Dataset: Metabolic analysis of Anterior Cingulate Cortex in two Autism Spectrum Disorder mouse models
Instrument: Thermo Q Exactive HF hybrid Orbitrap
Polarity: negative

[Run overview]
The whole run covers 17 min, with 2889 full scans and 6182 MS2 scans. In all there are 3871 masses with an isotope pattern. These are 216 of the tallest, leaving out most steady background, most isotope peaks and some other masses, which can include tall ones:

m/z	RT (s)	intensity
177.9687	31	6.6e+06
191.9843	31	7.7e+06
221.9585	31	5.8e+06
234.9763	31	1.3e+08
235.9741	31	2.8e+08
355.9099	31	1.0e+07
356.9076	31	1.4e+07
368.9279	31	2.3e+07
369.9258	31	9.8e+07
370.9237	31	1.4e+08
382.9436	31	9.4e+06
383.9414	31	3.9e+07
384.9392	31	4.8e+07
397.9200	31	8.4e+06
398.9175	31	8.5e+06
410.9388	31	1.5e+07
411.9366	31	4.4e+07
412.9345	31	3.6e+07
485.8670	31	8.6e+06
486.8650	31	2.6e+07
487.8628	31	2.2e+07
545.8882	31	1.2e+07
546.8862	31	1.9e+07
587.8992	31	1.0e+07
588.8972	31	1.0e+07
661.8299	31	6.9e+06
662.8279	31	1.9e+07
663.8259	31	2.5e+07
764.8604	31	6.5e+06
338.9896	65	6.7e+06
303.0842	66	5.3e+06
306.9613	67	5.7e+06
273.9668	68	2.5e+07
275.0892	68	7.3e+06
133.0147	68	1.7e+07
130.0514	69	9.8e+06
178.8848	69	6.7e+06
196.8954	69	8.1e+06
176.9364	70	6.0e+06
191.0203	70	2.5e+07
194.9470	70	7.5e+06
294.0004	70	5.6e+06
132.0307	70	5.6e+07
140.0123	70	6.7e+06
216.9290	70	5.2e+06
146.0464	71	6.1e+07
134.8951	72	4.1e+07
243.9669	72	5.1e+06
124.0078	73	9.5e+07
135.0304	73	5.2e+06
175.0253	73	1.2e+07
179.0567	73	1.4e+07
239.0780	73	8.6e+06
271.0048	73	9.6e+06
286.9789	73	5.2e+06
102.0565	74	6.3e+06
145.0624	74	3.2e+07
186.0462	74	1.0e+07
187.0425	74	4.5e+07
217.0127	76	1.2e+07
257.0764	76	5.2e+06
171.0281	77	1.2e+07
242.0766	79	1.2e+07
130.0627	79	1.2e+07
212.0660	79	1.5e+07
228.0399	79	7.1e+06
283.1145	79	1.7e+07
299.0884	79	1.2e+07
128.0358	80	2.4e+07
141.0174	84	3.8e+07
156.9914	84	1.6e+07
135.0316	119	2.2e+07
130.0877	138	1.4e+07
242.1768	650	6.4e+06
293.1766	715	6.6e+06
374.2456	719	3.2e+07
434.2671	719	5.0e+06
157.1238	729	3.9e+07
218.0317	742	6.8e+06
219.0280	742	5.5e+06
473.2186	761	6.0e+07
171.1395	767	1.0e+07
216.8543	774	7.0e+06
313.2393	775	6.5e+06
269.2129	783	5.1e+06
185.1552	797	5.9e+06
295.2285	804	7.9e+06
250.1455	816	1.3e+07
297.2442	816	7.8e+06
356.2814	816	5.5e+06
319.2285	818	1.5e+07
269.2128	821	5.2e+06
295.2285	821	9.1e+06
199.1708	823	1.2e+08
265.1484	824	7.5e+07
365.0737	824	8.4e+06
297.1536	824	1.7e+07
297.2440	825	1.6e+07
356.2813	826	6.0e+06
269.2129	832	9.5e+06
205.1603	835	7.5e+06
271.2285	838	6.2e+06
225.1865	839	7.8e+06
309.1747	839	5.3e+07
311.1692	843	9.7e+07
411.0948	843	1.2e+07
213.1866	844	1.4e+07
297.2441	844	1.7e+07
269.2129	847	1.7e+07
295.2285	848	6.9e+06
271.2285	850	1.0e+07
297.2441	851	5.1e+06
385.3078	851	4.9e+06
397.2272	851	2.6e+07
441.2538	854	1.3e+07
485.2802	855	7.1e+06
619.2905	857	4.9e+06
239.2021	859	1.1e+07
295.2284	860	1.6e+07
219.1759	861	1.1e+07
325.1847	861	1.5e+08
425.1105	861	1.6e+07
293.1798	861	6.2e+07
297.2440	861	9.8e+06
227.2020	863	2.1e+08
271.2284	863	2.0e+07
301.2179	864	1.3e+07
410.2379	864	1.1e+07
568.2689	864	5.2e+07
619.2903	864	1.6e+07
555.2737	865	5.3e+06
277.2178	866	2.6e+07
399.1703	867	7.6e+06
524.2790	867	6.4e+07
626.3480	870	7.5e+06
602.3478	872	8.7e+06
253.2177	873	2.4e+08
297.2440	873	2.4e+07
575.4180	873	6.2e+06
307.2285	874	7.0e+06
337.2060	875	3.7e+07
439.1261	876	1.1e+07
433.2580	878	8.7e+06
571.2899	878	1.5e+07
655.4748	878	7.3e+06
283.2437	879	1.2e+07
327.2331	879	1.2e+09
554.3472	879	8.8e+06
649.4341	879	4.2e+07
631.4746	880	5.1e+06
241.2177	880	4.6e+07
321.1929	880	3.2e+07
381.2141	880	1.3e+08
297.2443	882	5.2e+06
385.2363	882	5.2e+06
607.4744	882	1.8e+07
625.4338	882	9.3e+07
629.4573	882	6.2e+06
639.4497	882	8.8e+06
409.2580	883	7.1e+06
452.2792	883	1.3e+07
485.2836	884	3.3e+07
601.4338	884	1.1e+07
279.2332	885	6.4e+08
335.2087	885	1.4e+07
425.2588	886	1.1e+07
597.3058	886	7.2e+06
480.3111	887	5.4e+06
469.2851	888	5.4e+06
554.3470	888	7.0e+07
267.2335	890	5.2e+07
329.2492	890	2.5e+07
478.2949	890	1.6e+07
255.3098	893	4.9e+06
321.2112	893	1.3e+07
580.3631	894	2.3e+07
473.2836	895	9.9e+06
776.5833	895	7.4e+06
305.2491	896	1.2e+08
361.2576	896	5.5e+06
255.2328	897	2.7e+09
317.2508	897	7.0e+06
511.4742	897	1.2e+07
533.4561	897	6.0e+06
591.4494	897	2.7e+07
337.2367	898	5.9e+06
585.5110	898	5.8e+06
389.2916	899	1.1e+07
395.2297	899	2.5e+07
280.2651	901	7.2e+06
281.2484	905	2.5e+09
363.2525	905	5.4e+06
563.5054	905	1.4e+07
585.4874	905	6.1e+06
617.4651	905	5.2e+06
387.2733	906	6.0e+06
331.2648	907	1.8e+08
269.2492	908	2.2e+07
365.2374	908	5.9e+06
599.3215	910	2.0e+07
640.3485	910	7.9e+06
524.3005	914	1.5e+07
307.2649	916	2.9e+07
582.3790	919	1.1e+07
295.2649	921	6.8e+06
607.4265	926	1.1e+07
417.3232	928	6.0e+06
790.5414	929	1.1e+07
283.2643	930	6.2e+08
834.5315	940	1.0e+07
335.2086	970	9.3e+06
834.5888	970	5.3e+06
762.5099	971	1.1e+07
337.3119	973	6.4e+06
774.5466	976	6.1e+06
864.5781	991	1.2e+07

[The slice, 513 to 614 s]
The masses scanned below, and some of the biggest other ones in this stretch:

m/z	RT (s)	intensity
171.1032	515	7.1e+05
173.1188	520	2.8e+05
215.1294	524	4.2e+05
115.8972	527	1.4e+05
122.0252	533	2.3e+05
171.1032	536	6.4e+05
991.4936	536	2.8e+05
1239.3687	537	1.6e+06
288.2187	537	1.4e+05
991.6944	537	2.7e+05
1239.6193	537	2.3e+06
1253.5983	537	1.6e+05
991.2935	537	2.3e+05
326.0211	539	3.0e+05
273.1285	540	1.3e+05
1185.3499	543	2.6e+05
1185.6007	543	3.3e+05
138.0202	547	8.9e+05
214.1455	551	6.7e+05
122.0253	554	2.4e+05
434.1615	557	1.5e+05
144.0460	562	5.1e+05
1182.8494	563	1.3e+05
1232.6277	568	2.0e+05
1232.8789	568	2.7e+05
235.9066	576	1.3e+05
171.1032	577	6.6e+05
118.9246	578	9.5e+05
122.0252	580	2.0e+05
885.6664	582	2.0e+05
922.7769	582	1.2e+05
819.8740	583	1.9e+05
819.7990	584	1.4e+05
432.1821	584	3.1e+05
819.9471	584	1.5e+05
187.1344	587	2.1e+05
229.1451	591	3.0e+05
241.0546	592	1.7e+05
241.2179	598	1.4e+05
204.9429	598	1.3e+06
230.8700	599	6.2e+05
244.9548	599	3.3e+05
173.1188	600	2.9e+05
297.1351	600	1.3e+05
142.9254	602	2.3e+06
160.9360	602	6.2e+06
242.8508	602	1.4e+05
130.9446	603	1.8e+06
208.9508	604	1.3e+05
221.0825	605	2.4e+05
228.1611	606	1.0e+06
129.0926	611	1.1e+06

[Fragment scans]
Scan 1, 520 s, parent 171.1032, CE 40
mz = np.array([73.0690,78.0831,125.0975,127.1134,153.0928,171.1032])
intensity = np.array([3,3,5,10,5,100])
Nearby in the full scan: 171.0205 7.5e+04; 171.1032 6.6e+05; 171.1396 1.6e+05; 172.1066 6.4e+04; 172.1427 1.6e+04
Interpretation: Composition C9H15O3-; not identified further.
Annotated peaks: 171.1032: C9H15O3- (precursor); 153.0928: C9H13O2- (loss of H2O); 127.1134: C8H15O- (loss of CO2); 125.0975: C8H13O- (loss of CH2O2)

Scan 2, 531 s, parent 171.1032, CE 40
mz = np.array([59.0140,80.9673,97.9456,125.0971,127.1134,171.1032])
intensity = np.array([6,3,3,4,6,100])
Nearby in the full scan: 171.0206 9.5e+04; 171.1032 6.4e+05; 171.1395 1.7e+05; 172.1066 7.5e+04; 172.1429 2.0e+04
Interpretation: Composition C9H15O3-; not identified further.
Annotated peaks: 171.1032: C9H15O3- (precursor); 127.1134: C8H15O- (loss of CO2); 125.0971: C8H13O- (loss of CH2O2); 59.0140: C2H3O2-

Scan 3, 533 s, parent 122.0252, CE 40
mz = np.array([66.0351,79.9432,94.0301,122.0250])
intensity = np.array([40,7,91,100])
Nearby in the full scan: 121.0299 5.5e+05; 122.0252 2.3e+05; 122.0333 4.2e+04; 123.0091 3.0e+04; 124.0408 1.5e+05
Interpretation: Likely formula C6H5NO2 ([M-H]-, ion C6H4NO2-).
Annotated peaks: 122.0250: C6H4NO2- (precursor); 94.0301: C5H4NO- (loss of CO); 66.0351: C4H4N- (loss of C2O2)

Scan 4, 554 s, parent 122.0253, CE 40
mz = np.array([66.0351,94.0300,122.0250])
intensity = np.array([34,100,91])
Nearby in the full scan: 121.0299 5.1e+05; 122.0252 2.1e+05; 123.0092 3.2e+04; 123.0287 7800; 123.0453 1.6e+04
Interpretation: Likely formula C6H5NO2 ([M-H]-, ion C6H4NO2-).
Chance of each structure for C6H5NO2 [M-H]-: 0.08 1H-pyrrole-2,5-dicarbaldehyde, O=Cc1ccc(C=O)[nH]1; 0.05 1H-pyrrole-2,4-dicarbaldehyde, O=Cc1c[nH]c(C=O)c1; 0.87 none of these
Annotated peaks: 122.0250: C6H4NO2- (precursor); 94.0300: C5H4NO- (loss of CO); 66.0351: C4H4N- (loss of C2O2)

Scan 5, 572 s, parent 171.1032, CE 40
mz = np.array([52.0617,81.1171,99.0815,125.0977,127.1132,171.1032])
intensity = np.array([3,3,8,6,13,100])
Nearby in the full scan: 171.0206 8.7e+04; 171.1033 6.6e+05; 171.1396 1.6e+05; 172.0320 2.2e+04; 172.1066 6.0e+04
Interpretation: Composition C9H15O3-; not identified further.
Annotated peaks: 171.1032: C9H15O3- (precursor); 127.1132: C8H15O- (loss of CO2); 125.0977: C8H13O- (loss of CH2O2); 99.0815: C6H11O- (loss of C3H4O2)

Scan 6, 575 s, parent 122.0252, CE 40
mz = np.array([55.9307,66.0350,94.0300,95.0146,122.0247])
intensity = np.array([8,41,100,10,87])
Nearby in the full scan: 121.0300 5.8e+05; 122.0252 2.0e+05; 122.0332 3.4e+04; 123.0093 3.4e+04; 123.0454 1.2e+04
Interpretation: Likely formula C6H5NO2 ([M-H]-, ion C6H4NO2-).
Annotated peaks: 122.0247: C6H4NO2- (precursor); 95.0146: C5H3O2- (loss of HCN); 94.0300: C5H4NO- (loss of CO); 66.0350: C4H4N- (loss of C2O2)

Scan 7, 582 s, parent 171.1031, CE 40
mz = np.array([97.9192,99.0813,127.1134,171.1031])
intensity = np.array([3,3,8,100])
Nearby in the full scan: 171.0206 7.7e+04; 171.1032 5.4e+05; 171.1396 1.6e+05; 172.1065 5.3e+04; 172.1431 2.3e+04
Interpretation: Composition C9H15O3-; not identified further.
Annotated peaks: 171.1031: C9H15O3- (precursor); 127.1134: C8H15O- (loss of CO2); 99.0813: C6H11O- (loss of C3H4O2)

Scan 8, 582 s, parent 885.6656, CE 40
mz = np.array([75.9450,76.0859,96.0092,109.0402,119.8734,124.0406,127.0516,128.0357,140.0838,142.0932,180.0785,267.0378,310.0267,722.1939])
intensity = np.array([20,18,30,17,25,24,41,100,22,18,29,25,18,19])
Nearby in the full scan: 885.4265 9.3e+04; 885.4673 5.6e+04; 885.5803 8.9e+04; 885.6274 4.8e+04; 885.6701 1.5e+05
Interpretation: Formula: undetermined. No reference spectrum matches. The spectrum may be mixed.

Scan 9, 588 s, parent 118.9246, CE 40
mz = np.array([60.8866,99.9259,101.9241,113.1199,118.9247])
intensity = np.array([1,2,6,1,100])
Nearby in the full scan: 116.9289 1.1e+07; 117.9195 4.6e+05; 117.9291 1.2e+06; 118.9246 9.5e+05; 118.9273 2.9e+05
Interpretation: Reads as inorganic or metal-containing ion.

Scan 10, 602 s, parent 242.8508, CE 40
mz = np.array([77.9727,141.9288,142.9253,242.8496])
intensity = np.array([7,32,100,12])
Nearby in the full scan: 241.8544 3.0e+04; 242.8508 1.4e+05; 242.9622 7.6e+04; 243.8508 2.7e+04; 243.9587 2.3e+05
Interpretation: Reads as inorganic or metal-containing ion. A better scan would help confirm this.

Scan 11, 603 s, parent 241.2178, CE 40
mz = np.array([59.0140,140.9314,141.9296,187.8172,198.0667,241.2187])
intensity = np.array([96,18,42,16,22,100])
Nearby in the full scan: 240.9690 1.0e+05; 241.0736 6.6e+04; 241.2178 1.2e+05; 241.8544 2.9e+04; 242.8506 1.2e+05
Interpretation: Likely formula C15H30O2 ([M-H]-, ion C15H29O2-). The spectrum may be mixed.

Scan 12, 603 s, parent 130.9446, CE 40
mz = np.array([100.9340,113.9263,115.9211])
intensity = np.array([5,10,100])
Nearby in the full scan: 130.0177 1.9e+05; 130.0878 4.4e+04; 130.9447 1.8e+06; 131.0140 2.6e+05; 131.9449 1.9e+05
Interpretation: Reads as inorganic or metal-containing ion.

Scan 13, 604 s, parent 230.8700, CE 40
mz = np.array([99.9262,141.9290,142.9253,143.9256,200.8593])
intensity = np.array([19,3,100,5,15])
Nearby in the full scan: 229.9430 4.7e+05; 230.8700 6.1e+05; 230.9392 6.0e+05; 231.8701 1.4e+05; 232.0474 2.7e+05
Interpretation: Reads as inorganic or metal-containing ion. The spectrum may be mixed.

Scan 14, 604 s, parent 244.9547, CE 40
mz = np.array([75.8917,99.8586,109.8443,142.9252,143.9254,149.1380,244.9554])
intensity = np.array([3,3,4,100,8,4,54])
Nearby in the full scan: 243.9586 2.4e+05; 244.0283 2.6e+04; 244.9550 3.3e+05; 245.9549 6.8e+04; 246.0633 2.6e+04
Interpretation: Reads as inorganic or metal-containing ion.

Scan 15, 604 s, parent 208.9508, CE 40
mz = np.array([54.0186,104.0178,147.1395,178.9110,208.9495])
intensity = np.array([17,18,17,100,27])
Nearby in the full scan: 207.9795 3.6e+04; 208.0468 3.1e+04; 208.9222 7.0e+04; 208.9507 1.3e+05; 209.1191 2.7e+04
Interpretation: Reads as inorganic or metal-containing ion. A better scan would help confirm this. The spectrum may be mixed.

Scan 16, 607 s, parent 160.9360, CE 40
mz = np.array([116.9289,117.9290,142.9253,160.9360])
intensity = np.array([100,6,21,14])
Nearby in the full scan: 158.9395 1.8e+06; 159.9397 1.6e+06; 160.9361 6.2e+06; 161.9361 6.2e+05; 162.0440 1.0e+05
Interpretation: Reads as inorganic or metal-containing ion.

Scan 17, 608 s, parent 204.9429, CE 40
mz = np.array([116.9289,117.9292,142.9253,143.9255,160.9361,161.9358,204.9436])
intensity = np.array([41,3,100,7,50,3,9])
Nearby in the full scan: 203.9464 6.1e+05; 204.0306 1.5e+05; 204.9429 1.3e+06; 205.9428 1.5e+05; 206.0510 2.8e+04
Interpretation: Reads as inorganic or metal-containing ion.

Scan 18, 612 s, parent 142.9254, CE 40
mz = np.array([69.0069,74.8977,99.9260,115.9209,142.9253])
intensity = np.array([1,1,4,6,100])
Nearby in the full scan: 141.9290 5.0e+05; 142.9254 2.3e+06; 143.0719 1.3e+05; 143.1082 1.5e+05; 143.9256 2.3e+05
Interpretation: Best ion formula, uncertain: C3BrN2-. A better scan would help confirm this.

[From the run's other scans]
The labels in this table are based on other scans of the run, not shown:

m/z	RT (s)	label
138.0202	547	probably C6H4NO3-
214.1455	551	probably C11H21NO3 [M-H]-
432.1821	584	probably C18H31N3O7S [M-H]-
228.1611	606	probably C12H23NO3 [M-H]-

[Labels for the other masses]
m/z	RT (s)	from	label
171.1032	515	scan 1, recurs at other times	C9H15O3- (perhaps background, or a peak's tail)
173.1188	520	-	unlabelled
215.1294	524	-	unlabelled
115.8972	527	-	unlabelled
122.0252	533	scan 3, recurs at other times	probably C6H5NO2 [M-H]- (perhaps background, or a peak's tail)
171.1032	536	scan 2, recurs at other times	C9H15O3- (perhaps background, or a peak's tail)
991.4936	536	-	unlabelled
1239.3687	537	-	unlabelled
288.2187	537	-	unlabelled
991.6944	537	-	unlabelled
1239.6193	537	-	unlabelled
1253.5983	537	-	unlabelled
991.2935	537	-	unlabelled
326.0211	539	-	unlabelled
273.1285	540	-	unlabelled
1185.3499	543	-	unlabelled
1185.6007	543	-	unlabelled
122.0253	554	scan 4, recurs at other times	probably C6H5NO2 [M-H]- (perhaps background, or a peak's tail)
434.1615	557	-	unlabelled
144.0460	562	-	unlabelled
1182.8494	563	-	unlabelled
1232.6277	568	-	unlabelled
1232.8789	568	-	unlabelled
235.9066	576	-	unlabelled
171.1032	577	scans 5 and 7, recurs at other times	C9H15O3- (perhaps background, or a peak's tail)
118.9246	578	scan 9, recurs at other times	probably an inorganic or metal-containing ion (perhaps background, or a peak's tail)
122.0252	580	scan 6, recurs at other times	probably C6H5NO2 [M-H]- (perhaps background, or a peak's tail)
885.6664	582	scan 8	unlabelled
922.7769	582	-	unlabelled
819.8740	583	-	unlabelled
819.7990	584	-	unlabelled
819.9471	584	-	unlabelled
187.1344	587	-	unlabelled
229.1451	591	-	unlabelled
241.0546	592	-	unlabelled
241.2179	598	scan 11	probably C15H30O2 [M-H]- (the spectrum may be mixed)
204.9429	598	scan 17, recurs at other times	probably an inorganic or metal-containing ion (perhaps background, or a peak's tail)
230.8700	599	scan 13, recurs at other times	probably an inorganic or metal-containing ion (perhaps background, or a peak's tail)
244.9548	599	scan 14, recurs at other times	probably an inorganic or metal-containing ion (perhaps background, or a peak's tail)
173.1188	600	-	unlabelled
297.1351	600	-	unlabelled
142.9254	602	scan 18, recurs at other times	tentatively C3BrN2- (perhaps background, or a peak's tail)
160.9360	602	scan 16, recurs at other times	probably an inorganic or metal-containing ion (perhaps background, or a peak's tail)
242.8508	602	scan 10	probably an inorganic or metal-containing ion
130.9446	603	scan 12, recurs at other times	probably an inorganic or metal-containing ion (perhaps background, or a peak's tail)
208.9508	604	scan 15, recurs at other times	probably an inorganic or metal-containing ion (perhaps background, or a peak's tail)
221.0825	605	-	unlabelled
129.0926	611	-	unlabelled